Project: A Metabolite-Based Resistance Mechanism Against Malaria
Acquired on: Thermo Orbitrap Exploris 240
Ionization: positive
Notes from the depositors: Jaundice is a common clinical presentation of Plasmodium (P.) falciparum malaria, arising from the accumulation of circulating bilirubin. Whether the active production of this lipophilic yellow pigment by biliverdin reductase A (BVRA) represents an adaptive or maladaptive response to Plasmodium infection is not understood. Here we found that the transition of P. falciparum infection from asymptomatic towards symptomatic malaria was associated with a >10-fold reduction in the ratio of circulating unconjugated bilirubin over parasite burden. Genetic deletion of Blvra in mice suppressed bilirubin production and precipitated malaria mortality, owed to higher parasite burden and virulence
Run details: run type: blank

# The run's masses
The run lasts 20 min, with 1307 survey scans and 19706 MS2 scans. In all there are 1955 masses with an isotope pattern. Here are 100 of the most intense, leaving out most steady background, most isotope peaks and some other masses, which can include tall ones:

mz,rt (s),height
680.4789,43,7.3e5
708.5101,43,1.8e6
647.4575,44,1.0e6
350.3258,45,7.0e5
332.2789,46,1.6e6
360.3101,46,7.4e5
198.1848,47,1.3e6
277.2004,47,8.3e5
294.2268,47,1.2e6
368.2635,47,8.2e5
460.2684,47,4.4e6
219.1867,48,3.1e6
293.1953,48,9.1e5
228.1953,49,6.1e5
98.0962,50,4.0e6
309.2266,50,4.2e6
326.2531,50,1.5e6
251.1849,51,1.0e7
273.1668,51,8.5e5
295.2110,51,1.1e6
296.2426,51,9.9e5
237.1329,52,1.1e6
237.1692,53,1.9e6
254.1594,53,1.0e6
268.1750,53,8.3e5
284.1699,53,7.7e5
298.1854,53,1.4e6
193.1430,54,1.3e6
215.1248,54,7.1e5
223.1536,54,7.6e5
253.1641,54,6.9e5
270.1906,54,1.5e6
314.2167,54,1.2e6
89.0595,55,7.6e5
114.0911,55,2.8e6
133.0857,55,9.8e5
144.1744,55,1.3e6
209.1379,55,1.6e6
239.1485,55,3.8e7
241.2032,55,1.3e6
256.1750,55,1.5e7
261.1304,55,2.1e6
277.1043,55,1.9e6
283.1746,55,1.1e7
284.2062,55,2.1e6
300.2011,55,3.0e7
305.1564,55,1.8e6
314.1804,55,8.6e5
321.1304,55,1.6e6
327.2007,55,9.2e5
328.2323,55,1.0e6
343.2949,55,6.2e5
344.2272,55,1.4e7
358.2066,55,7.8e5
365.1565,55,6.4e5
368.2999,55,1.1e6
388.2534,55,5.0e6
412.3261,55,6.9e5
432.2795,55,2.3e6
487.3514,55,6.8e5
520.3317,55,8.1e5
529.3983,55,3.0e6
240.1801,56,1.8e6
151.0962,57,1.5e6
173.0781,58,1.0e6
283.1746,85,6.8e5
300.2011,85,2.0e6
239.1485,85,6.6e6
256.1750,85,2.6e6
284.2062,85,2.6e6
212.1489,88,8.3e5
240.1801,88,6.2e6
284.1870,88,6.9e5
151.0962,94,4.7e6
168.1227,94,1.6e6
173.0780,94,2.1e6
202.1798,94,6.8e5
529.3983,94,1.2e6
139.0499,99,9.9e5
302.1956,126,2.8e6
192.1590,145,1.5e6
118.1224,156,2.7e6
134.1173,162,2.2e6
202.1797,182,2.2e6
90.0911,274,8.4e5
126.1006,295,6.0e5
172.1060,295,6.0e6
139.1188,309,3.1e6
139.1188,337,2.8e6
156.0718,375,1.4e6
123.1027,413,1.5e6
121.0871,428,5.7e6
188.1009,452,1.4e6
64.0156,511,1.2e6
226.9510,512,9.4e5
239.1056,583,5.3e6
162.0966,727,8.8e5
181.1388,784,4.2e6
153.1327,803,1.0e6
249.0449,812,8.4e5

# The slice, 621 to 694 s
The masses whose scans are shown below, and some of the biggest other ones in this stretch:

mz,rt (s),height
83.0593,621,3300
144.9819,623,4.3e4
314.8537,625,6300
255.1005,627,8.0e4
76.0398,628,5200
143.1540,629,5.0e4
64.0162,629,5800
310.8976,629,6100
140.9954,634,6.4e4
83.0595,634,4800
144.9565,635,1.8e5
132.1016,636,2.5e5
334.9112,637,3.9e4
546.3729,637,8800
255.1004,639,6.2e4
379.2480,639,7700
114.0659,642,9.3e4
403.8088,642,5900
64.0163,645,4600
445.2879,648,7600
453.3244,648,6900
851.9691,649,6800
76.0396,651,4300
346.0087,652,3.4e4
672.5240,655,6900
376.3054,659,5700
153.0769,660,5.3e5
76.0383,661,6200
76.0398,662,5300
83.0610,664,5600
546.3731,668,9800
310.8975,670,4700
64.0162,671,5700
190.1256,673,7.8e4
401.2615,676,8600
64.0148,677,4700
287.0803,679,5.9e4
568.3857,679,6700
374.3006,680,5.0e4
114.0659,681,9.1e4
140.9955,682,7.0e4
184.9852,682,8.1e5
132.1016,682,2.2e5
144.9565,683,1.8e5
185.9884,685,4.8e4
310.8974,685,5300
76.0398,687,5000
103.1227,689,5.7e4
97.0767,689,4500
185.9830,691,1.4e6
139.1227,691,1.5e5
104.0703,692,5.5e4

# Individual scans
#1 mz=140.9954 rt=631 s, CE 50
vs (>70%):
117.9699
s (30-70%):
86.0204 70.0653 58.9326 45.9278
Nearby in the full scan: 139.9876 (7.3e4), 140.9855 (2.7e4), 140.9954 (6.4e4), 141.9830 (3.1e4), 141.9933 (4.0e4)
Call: Reads as inorganic or metal-containing ion.

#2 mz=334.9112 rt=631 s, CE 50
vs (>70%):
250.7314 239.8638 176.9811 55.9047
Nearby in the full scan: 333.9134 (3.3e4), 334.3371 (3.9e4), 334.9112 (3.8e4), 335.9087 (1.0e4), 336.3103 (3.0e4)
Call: Reads as inorganic or metal-containing ion.

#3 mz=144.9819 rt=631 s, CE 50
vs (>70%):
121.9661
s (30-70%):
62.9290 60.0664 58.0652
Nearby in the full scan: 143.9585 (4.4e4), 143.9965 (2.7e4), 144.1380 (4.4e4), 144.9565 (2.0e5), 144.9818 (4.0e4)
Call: Reads as inorganic or metal-containing ion. This scan alone may not settle the call. The spectrum may be mixed.

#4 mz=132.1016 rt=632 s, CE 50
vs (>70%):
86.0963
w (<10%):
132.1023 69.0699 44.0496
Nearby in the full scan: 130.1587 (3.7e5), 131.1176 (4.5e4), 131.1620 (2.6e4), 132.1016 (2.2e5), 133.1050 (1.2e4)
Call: Likely Leucine, CC(C)CC(N)C(=O)O or a close isomer (C6H13NO2, [M+H]+). Likely class: Carboxylic acids and derivatives.
Annotated peaks:
- m/z 132.1023 C6H14NO2+ (precursor)
- m/z 86.0963 C5H12N+ (loss of CH2O2)
- m/z 69.0699 C5H9+ (loss of CH5NO2)
- m/z 44.0496 C2H6N+ (loss of C4H8O2)

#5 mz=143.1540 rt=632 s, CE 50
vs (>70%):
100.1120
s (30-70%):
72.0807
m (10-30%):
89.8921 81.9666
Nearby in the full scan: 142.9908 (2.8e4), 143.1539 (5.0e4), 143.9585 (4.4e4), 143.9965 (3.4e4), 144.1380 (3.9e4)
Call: Likely formula C8H18N2 ([M+H]+, ion C8H19N2+).
Annotated peaks:
- m/z 100.1120 C6H14N+ (loss of C2H5N)
- m/z 72.0807 C4H10N+ (loss of C4H9N)

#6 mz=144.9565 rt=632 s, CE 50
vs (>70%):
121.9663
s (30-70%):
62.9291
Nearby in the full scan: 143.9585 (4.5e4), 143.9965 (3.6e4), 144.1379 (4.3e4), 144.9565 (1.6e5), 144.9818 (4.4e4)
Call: Reads as inorganic or metal-containing ion. This scan alone may not settle the call.

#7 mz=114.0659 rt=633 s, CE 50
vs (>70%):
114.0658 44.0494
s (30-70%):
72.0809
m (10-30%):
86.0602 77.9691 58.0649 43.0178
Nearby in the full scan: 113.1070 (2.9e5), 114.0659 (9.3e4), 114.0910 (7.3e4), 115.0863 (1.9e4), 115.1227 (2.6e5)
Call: [M+H]+ of C4H7N3O, probably Creatinine, CN1CC(=O)NC1=N. Likely class: Carboxylic acids and derivatives. The spectrum may be mixed.
Possible structures for C4H7N3O [M+H]+ (probability):
- Creatinine, CN1CC(=O)NC1=N, p=86%
- other, p=14%
Annotated peaks:
- m/z 114.0658 C4H8N3O+ (precursor)
- m/z 58.0649 C3H8N+ (loss of CN2O)
- m/z 44.0494 C2H6N+ (loss of C2H2N2O)
- m/z 43.0178 C2H3O+ (loss of C2H5N3)

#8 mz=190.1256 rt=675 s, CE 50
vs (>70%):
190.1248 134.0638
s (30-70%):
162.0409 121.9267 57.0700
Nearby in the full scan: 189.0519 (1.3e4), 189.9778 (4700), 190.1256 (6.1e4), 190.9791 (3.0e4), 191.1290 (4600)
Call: Composition C9H20NOS+; not identified further.
Annotated peaks:
- m/z 190.1248 C9H20NOS+ (precursor)
- m/z 134.0638 C5H12NOS+ (loss of C4H8)
- m/z 57.0700 C4H9+ (loss of C5H11NOS)

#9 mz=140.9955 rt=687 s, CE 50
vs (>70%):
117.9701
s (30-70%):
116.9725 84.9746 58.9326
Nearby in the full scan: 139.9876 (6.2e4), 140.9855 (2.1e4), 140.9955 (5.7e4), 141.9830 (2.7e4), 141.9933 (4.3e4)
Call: Reads as inorganic or metal-containing ion. This scan alone may not settle the call.

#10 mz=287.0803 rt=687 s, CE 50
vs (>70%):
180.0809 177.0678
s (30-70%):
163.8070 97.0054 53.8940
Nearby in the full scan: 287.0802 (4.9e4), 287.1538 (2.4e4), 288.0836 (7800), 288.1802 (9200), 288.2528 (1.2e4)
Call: Ion formula probably C9H21O6P2+. This scan alone may not settle the call. Much of the strong signal is not assigned to this ion.

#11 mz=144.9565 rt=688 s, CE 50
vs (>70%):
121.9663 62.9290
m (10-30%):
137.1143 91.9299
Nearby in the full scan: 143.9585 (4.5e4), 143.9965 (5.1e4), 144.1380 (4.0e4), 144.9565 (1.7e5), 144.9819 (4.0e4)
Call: Reads as inorganic or metal-containing ion.

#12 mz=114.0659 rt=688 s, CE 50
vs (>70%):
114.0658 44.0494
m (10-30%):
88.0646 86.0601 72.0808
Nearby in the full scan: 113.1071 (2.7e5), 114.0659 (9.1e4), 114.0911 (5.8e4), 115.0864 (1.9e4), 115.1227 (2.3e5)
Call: Likely formula C4H7N3O ([M+H]+, ion C4H8N3O+).
Possible structures for C4H7N3O [M+H]+ (probability):
- Creatinine, CN1CC(=O)NC1=N, p=11%
- other, p=89%
Annotated peaks:
- m/z 114.0658 C4H8N3O+ (precursor)
- m/z 44.0494 C2H6N+ (loss of C2H2N2O)

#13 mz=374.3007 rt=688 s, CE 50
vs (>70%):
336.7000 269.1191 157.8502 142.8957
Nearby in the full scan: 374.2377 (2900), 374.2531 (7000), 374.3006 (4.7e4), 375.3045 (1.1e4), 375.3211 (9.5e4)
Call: Ion formula probably C19H40N3O4+. This scan alone may not settle the call. Much of the strong signal is not assigned to this ion.

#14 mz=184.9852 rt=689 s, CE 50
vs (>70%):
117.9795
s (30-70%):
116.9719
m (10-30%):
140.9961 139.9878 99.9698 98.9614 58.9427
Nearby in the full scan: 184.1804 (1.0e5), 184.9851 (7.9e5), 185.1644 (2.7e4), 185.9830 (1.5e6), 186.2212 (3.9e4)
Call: Reads as inorganic or metal-containing ion.

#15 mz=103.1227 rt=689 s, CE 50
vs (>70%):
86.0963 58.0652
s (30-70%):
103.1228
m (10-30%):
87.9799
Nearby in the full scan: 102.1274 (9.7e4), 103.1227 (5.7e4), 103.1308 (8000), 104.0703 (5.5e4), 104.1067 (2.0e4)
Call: Likely formula C5H14N2 ([M+H]+, ion C5H15N2+). Likely class: Organonitrogen compounds.
Possible structures for C5H14N2 [M+H]+ (probability):
- Dimethylaminopropylamine, CN(C)CCCN, p=25%
- N-Isopropylethylenediamine, CC(C)NCCN, p=11%
- 2-methylbutane-1,1-diamine, CCC(C)C(N)N, p=11%
- other, p=53%
Annotated peaks:
- m/z 103.1228 C5H15N2+ (precursor)
- m/z 86.0963 C5H12N+ (loss of NH3)
- m/z 58.0652 C3H8N+ (loss of C2H7N)

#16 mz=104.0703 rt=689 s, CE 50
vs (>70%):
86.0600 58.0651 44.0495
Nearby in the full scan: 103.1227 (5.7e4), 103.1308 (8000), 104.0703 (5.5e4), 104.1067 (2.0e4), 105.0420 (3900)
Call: Likely formula C4H9NO2 ([M+H]+, ion C4H10NO2+).
Annotated peaks:
- m/z 86.0600 C4H8NO+ (loss of H2O)
- m/z 58.0651 C3H8N+ (loss of CH2O2)
- m/z 44.0495 C2H6N+ (loss of C2H4O2)

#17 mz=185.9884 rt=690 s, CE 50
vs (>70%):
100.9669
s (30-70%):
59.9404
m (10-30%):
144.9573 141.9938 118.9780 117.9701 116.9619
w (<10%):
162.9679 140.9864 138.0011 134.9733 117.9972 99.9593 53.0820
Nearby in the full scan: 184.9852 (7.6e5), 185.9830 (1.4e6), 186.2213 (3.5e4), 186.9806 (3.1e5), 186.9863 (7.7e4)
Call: Reads as inorganic or metal-containing ion. The spectrum may be mixed.

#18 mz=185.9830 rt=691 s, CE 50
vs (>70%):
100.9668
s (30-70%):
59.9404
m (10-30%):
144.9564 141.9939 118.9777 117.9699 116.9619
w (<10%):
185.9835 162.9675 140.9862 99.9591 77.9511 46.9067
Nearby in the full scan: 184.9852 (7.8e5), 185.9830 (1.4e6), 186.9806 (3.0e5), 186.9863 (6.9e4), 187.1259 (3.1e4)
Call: Reads as inorganic or metal-containing ion.

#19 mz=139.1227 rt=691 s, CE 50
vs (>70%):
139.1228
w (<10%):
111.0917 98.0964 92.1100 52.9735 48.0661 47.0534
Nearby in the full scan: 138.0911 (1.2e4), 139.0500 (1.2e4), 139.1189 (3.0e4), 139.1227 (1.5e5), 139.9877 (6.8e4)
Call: Composition C8H15N2+; not identified further. This scan alone may not settle the call.

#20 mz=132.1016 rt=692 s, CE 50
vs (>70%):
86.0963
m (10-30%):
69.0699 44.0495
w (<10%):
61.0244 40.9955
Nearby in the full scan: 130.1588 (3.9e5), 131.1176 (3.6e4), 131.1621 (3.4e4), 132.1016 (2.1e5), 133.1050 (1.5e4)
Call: Likely Leucine, CC(C)CC(N)C(=O)O or a close isomer (C6H13NO2, [M+H]+). Likely class: Carboxylic acids and derivatives.
Annotated peaks:
- m/z 86.0963 C5H12N+ (loss of CH2O2)
- m/z 69.0699 C5H9+ (loss of CH5NO2)
- m/z 44.0495 C2H6N+ (loss of C4H8O2)

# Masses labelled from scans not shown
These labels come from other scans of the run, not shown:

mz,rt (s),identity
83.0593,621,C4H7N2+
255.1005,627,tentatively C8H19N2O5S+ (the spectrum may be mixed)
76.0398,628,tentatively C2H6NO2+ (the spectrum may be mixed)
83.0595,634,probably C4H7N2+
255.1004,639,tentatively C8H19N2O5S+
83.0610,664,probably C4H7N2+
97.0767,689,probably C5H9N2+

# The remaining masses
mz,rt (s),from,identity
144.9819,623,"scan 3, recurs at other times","probably an inorganic or metal-containing ion (perhaps background, or a peak's tail)"
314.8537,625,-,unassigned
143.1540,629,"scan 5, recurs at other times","probably C8H18N2 [M+H]+ (perhaps background, or a peak's tail)"
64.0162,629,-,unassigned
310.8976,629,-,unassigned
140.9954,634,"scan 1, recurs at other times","probably an inorganic or metal-containing ion (perhaps background, or a peak's tail)"
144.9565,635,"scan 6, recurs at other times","probably an inorganic or metal-containing ion (perhaps background, or a peak's tail)"
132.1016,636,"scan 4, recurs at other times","likely Leucine or an isomer, C6H13NO2 [M+H]+ (perhaps background, or a peak's tail)"
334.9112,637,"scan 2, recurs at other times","probably an inorganic or metal-containing ion (perhaps background, or a peak's tail)"
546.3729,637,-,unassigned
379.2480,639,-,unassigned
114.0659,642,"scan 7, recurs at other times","likely Creatinine, C4H7N3O [M+H]+ (the spectrum may be mixed) (perhaps background, or a peak's tail)"
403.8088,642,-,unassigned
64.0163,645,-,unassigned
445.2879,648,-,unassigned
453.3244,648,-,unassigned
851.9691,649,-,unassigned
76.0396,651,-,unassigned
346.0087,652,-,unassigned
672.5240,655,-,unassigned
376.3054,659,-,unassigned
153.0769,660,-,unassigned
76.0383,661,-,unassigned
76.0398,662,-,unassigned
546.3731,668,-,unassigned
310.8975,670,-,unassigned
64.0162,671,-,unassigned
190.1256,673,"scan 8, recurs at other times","C9H20NOS+ (perhaps background, or a peak's tail)"
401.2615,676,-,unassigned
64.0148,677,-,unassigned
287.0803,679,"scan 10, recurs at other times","tentatively C9H21O6P2+ (the spectrum may be mixed) (perhaps background, or a peak's tail)"
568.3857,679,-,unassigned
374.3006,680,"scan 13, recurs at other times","tentatively C19H40N3O4+ (the spectrum may be mixed) (perhaps background, or a peak's tail)"
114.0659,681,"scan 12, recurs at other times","probably C4H7N3O [M+H]+ (perhaps background, or a peak's tail)"
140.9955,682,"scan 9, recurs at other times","probably an inorganic or metal-containing ion (perhaps background, or a peak's tail)"
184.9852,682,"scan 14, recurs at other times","probably an inorganic or metal-containing ion (perhaps background, or a peak's tail)"
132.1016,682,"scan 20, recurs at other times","likely Leucine or an isomer, C6H13NO2 [M+H]+ (perhaps background, or a peak's tail)"
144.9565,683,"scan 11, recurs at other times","probably an inorganic or metal-containing ion (perhaps background, or a peak's tail)"
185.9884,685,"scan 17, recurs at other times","probably an inorganic or metal-containing ion (perhaps background, or a peak's tail)"
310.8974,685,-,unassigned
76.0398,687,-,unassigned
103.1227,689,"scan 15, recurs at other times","probably C5H14N2 [M+H]+ (perhaps background, or a peak's tail)"
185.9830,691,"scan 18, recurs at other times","probably an inorganic or metal-containing ion (perhaps background, or a peak's tail)"
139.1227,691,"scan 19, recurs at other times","probably C8H15N2+ (perhaps background, or a peak's tail)"
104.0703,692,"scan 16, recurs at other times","probably C4H9NO2 [M+H]+ (perhaps background, or a peak's tail)"